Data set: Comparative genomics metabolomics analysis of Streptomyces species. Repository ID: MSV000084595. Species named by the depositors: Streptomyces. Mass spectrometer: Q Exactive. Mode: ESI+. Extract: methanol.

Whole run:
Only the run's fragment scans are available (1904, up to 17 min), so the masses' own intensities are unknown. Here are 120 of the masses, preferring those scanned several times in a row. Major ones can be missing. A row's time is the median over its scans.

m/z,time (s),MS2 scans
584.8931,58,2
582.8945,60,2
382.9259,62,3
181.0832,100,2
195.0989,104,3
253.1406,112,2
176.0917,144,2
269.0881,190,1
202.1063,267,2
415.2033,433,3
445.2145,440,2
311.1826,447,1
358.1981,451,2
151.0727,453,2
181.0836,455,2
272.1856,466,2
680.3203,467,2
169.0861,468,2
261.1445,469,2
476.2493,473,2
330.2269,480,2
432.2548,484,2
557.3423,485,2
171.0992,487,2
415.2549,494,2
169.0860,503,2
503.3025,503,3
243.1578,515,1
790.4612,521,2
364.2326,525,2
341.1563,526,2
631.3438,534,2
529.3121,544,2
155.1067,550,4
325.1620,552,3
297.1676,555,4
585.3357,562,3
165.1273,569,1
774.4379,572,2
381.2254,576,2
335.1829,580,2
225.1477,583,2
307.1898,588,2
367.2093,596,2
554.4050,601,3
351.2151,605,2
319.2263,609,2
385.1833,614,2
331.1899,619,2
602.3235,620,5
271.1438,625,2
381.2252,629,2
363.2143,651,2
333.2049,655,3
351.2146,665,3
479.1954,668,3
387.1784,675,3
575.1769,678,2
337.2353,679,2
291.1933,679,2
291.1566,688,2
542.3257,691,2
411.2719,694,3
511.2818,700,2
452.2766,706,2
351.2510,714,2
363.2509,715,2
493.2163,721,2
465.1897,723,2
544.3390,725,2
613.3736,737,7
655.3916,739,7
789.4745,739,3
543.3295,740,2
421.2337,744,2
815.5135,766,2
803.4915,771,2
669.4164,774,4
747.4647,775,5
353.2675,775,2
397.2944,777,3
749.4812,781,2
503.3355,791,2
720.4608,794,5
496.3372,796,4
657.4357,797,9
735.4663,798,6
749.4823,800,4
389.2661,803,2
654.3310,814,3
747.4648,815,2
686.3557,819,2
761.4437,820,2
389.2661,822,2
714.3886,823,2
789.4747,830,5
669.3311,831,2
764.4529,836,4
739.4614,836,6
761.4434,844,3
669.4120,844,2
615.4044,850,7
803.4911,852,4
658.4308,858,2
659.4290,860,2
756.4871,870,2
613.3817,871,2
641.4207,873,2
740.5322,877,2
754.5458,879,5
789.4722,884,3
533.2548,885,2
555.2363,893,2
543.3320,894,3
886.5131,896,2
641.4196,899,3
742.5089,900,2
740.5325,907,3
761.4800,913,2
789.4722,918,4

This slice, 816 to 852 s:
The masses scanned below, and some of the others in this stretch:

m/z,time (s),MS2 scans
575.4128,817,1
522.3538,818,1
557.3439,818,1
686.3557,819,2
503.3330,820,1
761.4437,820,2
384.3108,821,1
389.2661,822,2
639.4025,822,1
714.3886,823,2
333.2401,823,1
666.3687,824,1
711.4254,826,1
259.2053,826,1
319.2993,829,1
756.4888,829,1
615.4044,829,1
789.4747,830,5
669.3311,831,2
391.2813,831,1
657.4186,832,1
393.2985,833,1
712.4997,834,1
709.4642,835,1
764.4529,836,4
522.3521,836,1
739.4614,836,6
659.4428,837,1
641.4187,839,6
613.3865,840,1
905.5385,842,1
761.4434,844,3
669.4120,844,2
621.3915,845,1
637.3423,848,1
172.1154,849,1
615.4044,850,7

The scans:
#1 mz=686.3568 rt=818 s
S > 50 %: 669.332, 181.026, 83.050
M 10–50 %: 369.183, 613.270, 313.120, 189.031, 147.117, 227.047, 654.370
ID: C34H58NO9P2+; most likely C34H54O9P2 as [M+NH4]+. No structure assigned. A better scan would help confirm this. Confidence 0.74.
Peak formulas, by exact mass:
  669.332: C34H55O9P2+ (loss of NH3)
  613.270: C30H47O9P2+ (loss of C4H11N)
  369.183: C19H30O5P+
  313.120: C15H22O5P+
  227.047: C10H12O4P+
  189.031: C7H10O4P+
  181.026: C5H10O5P+
  147.117: C11H15+
  83.050: C5H7O+

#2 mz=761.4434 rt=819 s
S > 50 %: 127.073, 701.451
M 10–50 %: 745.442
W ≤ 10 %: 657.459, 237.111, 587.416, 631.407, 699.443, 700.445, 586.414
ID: C40H66NaO12+; most likely C40H66O12 as [M+Na]+. No structure assigned. This ion alone may not settle the call. Confidence 0.78.
Peak formulas, by exact mass:
  701.451: C37H65O12+ (loss of C3HNa)
  657.459: C36H65O10+
  631.407: C33H59O11+
  237.111: C11H18NaO4+
  127.073: C5H12NaO2+

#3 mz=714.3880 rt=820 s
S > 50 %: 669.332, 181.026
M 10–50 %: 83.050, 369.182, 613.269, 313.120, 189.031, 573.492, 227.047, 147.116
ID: Precursor loses C2H7N to 669.332. Low-mass fragments fit 83.050 C5H7O+.

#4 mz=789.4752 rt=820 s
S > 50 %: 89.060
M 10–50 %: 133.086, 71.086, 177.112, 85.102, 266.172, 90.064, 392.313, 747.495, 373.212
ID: Best ion formula, uncertain: C42H70NaO12+. This ion alone may not settle the call. Confidence 0.67.
Peak formulas, by exact mass:
  85.102: C6H13+
  71.086: C5H11+

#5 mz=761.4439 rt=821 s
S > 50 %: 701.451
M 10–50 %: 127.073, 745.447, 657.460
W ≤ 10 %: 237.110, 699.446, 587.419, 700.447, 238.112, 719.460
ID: C40H66NaO12+; most likely C40H66O12 as [M+Na]+. No structure assigned. This ion alone may not settle the call. Confidence 0.70.
Peak formulas, by exact mass:
  701.451: C37H65O12+ (loss of C3HNa)
  699.446: C39H64NaO9+ (loss of CH2O3)
  657.460: C36H65O10+
  587.419: C32H59O9+
  237.110: C11H18NaO4+
  127.073: C5H12NaO2+

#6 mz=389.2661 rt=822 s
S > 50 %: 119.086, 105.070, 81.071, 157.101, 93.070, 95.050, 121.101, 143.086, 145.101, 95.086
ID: Best ion formula, uncertain: C22H38NaO4+. This ion alone may not settle the call. Confidence 0.56.
Peak formulas, by exact mass:
  157.101: C12H13+
  145.101: C11H13+
  143.086: C11H11+
  121.101: C9H13+
  119.086: C9H11+
  105.070: C8H9+
  95.086: C7H11+
  95.050: C6H7O+
  93.070: C7H9+
  81.071: C6H9+

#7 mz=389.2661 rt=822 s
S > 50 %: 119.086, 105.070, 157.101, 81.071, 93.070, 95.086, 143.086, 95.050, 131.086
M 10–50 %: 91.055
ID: Tentative formulas, best first: C22H38NaO4+ 0.14. Low-mass fragments fit 157.101 C12H13+, 143.086 C11H11+, 131.086 C10H11+, 119.086 C9H11+, 105.070 C8H9+, 95.086 C7H11+, 95.050 C6H7O+, 93.070 C7H9+, 91.055 C7H7+, 81.071 C6H9+. Commonly read as 91.055 (benzyl or tropylium), though other structures fit.

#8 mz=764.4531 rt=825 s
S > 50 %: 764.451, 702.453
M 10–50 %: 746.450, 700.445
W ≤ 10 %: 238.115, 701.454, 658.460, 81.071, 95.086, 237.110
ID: Low-mass fragments fit 95.086 C7H11+, 81.071 C6H9+.

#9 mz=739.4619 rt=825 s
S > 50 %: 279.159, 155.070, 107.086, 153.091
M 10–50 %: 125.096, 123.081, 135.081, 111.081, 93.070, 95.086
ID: C40H67O12+; most likely C40H66O12 as [M+H]+. No structure assigned. Confidence 0.77.
Peak formulas, by exact mass:
  279.159: C16H23O4+
  155.070: C8H11O3+
  153.091: C9H13O2+
  135.081: C9H11O+
  125.096: C8H13O+
  123.081: C8H11O+
  111.081: C7H11O+
  107.086: C8H11+
  95.086: C7H11+
  93.070: C7H9+

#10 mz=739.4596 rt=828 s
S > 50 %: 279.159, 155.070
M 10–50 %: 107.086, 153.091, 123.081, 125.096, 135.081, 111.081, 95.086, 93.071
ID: C40H67O12+; most likely C40H66O12 as [M+H]+. No structure assigned. Confidence 0.77.
Peak formulas, by exact mass:
  279.159: C16H23O4+
  155.070: C8H11O3+
  153.091: C9H13O2+
  135.081: C9H11O+
  125.096: C8H13O+
  123.081: C8H11O+
  111.081: C7H11O+
  107.086: C8H11+
  95.086: C7H11+
  93.071: C7H9+

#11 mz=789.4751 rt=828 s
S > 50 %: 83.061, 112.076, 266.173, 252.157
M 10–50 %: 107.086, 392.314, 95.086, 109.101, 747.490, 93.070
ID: Best ion formula, uncertain: C42H70NaO12+. Confidence 0.57.
Peak formulas, by exact mass:
  109.101: C8H13+
  107.086: C8H11+
  95.086: C7H11+
  93.070: C7H9+

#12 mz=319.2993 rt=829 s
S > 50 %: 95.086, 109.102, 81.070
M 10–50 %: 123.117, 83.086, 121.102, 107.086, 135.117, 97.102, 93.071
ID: C22H39O+; most likely C22H40O2 as [M+H-H2O]+. No structure assigned. Confidence 0.79. Class: Fatty Acyls.
Peak formulas, by exact mass:
  135.117: C10H15+
  123.117: C9H15+
  121.102: C9H13+
  109.102: C8H13+
  107.086: C8H11+
  97.102: C7H13+
  95.086: C7H11+
  93.071: C7H9+
  83.086: C6H11+
  81.070: C6H9+

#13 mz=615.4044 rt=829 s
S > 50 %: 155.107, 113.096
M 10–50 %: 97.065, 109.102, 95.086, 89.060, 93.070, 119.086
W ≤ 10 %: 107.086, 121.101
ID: C40H55O5+; most likely C40H54O5 as [M+H]+. No structure assigned. Confidence 0.76.
Peak formulas, by exact mass:
  155.107: C9H15O2+
  121.101: C9H13+
  119.086: C9H11+
  113.096: C7H13O+
  109.102: C8H13+
  107.086: C8H11+
  97.065: C6H9O+
  95.086: C7H11+
  93.070: C7H9+

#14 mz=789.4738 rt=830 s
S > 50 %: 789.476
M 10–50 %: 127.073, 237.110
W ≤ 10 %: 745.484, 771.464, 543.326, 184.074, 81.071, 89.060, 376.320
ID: Precursor loses H2O to 771.464, CO2 to 745.484. Low-mass fragments fit 89.060 C4H9O2+, 81.071 C6H9+.

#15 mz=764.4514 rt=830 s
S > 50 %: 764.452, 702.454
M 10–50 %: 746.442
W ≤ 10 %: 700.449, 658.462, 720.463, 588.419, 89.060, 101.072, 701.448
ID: Precursor loses H2O to 746.442. Low-mass fragments fit 101.072 C4H9N2O+, 89.060 C4H9O2+.

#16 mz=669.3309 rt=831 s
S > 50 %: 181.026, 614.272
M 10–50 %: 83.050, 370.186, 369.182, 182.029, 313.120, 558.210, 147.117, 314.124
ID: Low-mass fragments fit 147.117 C11H15+, 83.050 C5H7O+.

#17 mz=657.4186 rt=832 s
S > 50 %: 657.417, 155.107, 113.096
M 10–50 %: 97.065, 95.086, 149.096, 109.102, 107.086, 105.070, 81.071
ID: Tentative formulas, best first: C35H61O11+ 0.26. Low-mass fragments fit 155.107 C9H15O2+, 149.096 C10H13O+, 113.096 C7H13O+, 109.102 C8H13+, 107.086 C8H11+, 105.070 C8H9+, 97.065 C6H9O+, 95.086 C7H11+, 81.071 C6H9+.

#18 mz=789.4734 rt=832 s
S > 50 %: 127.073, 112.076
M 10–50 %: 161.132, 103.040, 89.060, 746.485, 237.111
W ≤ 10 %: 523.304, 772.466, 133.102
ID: Low-mass fragments fit 133.102 C10H13+, 112.076 C6H10NO+, 103.040 C4H7O3+, 89.060 C4H9O2+.

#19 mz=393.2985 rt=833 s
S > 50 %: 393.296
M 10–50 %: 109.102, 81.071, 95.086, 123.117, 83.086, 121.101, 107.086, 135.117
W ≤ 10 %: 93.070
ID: Best ion formula, uncertain: C22H42NaO4+. Confidence 0.59.
Peak formulas, by exact mass:
  393.296: precursor
  135.117: C10H15+
  123.117: C9H15+
  121.101: C9H13+
  109.102: C8H13+
  107.086: C8H11+
  95.086: C7H11+
  93.070: C7H9+
  83.086: C6H11+
  81.071: C6H9+

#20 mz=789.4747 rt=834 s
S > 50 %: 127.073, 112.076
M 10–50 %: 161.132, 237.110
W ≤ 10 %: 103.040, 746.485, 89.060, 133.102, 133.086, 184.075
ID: Best ion formula, uncertain: C44H69O12+. A better scan would help confirm this. Much of the strong signal is not assigned to this ion.

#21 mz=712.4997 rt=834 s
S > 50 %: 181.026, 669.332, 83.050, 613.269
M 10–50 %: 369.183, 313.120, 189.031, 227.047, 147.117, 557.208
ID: Composition C39H70NO10+; not identified further. A better scan would help confirm this. Much of the strong signal is not assigned to this ion.

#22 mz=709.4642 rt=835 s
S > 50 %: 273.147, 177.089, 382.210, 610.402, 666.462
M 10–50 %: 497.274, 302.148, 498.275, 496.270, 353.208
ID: Precursor loses HNCO to 666.462.

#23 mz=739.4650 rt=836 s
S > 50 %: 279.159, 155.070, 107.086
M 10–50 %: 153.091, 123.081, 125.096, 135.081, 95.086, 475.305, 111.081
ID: C40H67O12+; most likely C40H66O12 as [M+H]+. No structure assigned. Confidence 0.77.
Peak formulas, by exact mass:
  279.159: C16H23O4+
  155.070: C8H11O3+
  153.091: C9H13O2+
  135.081: C9H11O+
  125.096: C8H13O+
  123.081: C8H11O+
  111.081: C7H11O+
  107.086: C8H11+
  95.086: C7H11+

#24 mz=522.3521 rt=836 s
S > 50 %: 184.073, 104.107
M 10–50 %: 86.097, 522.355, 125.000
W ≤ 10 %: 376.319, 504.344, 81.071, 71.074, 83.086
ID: Low-mass fragments fit 104.107 C5H14NO+, 86.097 C5H12N+. Commonly read as 104.107 (choline), though other structures fit.

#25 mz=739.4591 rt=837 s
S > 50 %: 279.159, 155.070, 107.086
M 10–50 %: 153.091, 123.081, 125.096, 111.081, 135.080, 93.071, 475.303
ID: C40H67O12+; most likely C40H66O12 as [M+H]+. No structure assigned. Confidence 0.77.
Peak formulas, by exact mass:
  279.159: C16H23O4+
  155.070: C8H11O3+
  153.091: C9H13O2+
  135.080: C9H11O+
  125.096: C8H13O+
  123.081: C8H11O+
  111.081: C7H11O+
  107.086: C8H11+
  93.071: C7H9+

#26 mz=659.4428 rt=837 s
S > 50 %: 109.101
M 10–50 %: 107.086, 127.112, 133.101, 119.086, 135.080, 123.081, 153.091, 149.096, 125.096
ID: Tentative formulas, best first: C39H64O6P+ 0.54. If right, neutral C39H63O6P, [M+H]+. If C39H64O6P+: fragment formulas: 153.091 C9H13O2+, 149.096 C10H13O+, 135.080 C9H11O+, 133.101 C10H13+, 127.112 C8H15O+, 125.096 C8H13O+, 123.081 C8H11O+, 119.086 C9H11+, 109.101 C8H13+, 107.086 C8H11+.

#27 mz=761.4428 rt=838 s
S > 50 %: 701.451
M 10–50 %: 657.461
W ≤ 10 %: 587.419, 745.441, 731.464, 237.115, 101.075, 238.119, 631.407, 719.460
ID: C40H66NaO12+; most likely C40H66O12 as [M+Na]+. No structure assigned. This ion alone may not settle the call. Confidence 0.70.
Peak formulas, by exact mass:
  701.451: C37H65O12+ (loss of C3HNa)
  631.407: C33H59O11+

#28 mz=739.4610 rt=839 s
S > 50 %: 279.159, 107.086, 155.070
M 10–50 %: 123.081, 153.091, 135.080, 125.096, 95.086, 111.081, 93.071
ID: C40H67O12+; most likely C40H66O12 as [M+H]+. No structure assigned. Confidence 0.77.
Peak formulas, by exact mass:
  279.159: C16H23O4+
  155.070: C8H11O3+
  153.091: C9H13O2+
  135.080: C9H11O+
  125.096: C8H13O+
  123.081: C8H11O+
  111.081: C7H11O+
  107.086: C8H11+
  95.086: C7H11+
  93.071: C7H9+

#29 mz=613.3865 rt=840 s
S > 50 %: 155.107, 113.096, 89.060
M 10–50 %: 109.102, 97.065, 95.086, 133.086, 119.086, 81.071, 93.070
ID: Tentative formulas, best first: C33H58O8P+ 0.58. If right, neutral C33H57O8P, [M+H]+. If C33H58O8P+: fragment formulas: 155.107 C9H15O2+, 119.086 C9H11+, 113.096 C7H13O+, 109.102 C8H13+, 97.065 C6H9O+, 95.086 C7H11+, 93.070 C7H9+, 81.071 C6H9+.

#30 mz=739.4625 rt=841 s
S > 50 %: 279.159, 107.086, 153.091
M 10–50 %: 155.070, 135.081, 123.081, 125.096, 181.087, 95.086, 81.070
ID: C40H67O12+; most likely C40H66O12 as [M+H]+. No structure assigned. Confidence 0.77.
Peak formulas, by exact mass:
  279.159: C16H23O4+
  181.087: C10H13O3+
  155.070: C8H11O3+
  153.091: C9H13O2+
  135.081: C9H11O+
  125.096: C8H13O+
  123.081: C8H11O+
  107.086: C8H11+
  95.086: C7H11+
  81.070: C6H9+

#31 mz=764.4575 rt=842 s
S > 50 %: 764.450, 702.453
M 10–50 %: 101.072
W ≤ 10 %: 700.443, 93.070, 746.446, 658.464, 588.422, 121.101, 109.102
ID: Precursor loses CH2O2 + H2O to 700.443. Low-mass fragments fit 121.101 C9H13+, 109.102 C8H13+, 101.072 C4H9N2O+, 93.070 C7H9+.

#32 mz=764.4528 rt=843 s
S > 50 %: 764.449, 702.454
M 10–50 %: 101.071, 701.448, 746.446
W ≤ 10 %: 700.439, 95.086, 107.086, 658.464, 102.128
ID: Precursor loses H2O to 746.446, CH2O2 + H2O to 700.439. Low-mass fragments fit 107.086 C8H11+, 102.128 C6H16N+, 101.071 C4H9N2O+, 95.086 C7H11+.

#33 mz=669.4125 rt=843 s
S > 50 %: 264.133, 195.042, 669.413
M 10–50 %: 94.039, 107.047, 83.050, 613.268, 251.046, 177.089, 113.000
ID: Tentative formulas, best first: C41H58NaO6+ 0.09. Low-mass fragments fit 83.050 C5H7O+.

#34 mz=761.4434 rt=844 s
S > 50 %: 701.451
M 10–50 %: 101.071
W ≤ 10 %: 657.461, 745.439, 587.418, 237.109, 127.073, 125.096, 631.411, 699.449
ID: C40H66NaO12+; most likely C40H66O12 as [M+Na]+. No structure assigned. This ion alone may not settle the call. Confidence 0.75.
Peak formulas, by exact mass:
  701.451: C37H65O12+ (loss of C3HNa)
  657.461: C36H65O10+
  587.418: C32H59O9+
  127.073: C5H12NaO2+
  125.096: C8H13O+

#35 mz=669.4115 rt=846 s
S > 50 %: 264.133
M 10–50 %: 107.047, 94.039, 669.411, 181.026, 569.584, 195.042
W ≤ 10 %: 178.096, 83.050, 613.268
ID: Low-mass fragments fit 83.050 C5H7O+.

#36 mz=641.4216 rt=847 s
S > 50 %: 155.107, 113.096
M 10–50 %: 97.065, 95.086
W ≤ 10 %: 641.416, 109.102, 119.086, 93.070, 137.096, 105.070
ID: Best ion formula, uncertain: C42H57O5+. Confidence 0.68.
Possible structures for C42H56O5 [M+H]+ (probability):
  38% Crassostreaxanthin A acetate, CC(=O)CC1CC(C)C(C)(CC(=O)C(C)=CC=CC(C)=CC=CC=C(C)C=CC=C(C)C#CC2=C(C)CC(OC(C)=O)CC2(C)C)O1
  62% none of these
Peak formulas, by exact mass:
  641.416: precursor
  155.107: C9H15O2+
  137.096: C9H13O+
  119.086: C9H11+
  113.096: C7H13O+
  109.102: C8H13+
  97.065: C6H9O+
  95.086: C7H11+
  93.070: C7H9+

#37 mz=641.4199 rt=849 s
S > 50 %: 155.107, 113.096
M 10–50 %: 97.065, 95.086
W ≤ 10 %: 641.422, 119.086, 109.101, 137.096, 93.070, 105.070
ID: Best ion formula, uncertain: C42H57O5+. Confidence 0.68.
Possible structures for C42H56O5 [M+H]+ (probability):
  38% Crassostreaxanthin A acetate, CC(=O)CC1CC(C)C(C)(CC(=O)C(C)=CC=CC(C)=CC=CC=C(C)C=CC=C(C)C#CC2=C(C)CC(OC(C)=O)CC2(C)C)O1
  62% none of these
Peak formulas, by exact mass:
  641.422: precursor
  155.107: C9H15O2+
  119.086: C9H11+
  113.096: C7H13O+
  109.101: C8H13+
  97.065: C6H9O+
  95.086: C7H11+

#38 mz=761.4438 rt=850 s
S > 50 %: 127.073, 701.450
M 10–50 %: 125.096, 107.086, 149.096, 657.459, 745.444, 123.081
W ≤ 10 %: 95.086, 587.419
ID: C40H66NaO12+; most likely C40H66O12 as [M+Na]+. No structure assigned. This ion alone may not settle the call. Confidence 0.71.
Peak formulas, by exact mass:
  701.450: C37H65O12+ (loss of C3HNa)
  657.459: C36H65O10+
  587.419: C32H59O9+
  149.096: C10H13O+
  127.073: C5H12NaO2+
  125.096: C8H13O+
  123.081: C8H11O+
  107.086: C8H11+
  95.086: C7H11+

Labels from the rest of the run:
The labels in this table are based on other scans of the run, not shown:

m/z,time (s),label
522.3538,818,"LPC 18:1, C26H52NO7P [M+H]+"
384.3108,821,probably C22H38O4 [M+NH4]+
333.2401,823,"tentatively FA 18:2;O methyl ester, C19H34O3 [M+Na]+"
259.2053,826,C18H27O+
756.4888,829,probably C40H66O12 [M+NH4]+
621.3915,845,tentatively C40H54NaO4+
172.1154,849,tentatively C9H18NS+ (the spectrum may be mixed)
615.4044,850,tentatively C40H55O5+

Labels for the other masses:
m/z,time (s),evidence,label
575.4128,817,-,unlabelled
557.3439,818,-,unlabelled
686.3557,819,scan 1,probably C34H54O9P2 [M+NH4]+
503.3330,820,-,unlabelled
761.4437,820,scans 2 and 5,probably C40H66O12 [M+Na]+
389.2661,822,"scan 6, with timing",probably [M+Na]+ of the molecule that gives 384.3108 (C22H38O4)
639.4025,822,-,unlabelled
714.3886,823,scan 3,unlabelled
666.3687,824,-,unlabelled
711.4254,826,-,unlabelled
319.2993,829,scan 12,probably C22H40O2 [M+H-H2O]+
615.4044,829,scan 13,probably C40H54O5 [M+H]+
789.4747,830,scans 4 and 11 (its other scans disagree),tentatively C42H70NaO12+
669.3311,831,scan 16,unlabelled
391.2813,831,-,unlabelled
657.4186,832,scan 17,unlabelled
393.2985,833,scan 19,tentatively C22H42NaO4+
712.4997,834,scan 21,probably C39H70NO10+ (the spectrum may be mixed)
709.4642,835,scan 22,unlabelled
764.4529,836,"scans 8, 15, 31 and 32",unlabelled
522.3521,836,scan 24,unlabelled
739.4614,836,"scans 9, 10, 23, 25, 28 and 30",probably C40H66O12 [M+H]+
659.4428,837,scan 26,unlabelled
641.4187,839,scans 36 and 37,tentatively C42H57O5+
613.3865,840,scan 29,unlabelled
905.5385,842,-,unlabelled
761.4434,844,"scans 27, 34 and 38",probably C40H66O12 [M+Na]+
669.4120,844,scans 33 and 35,unlabelled
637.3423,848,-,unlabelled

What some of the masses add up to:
- At 821 s, 2 masses probably come from one molecule, C22H38O4: 384.3108 [M+NH4]+ and 389.2661 [M+Na]+.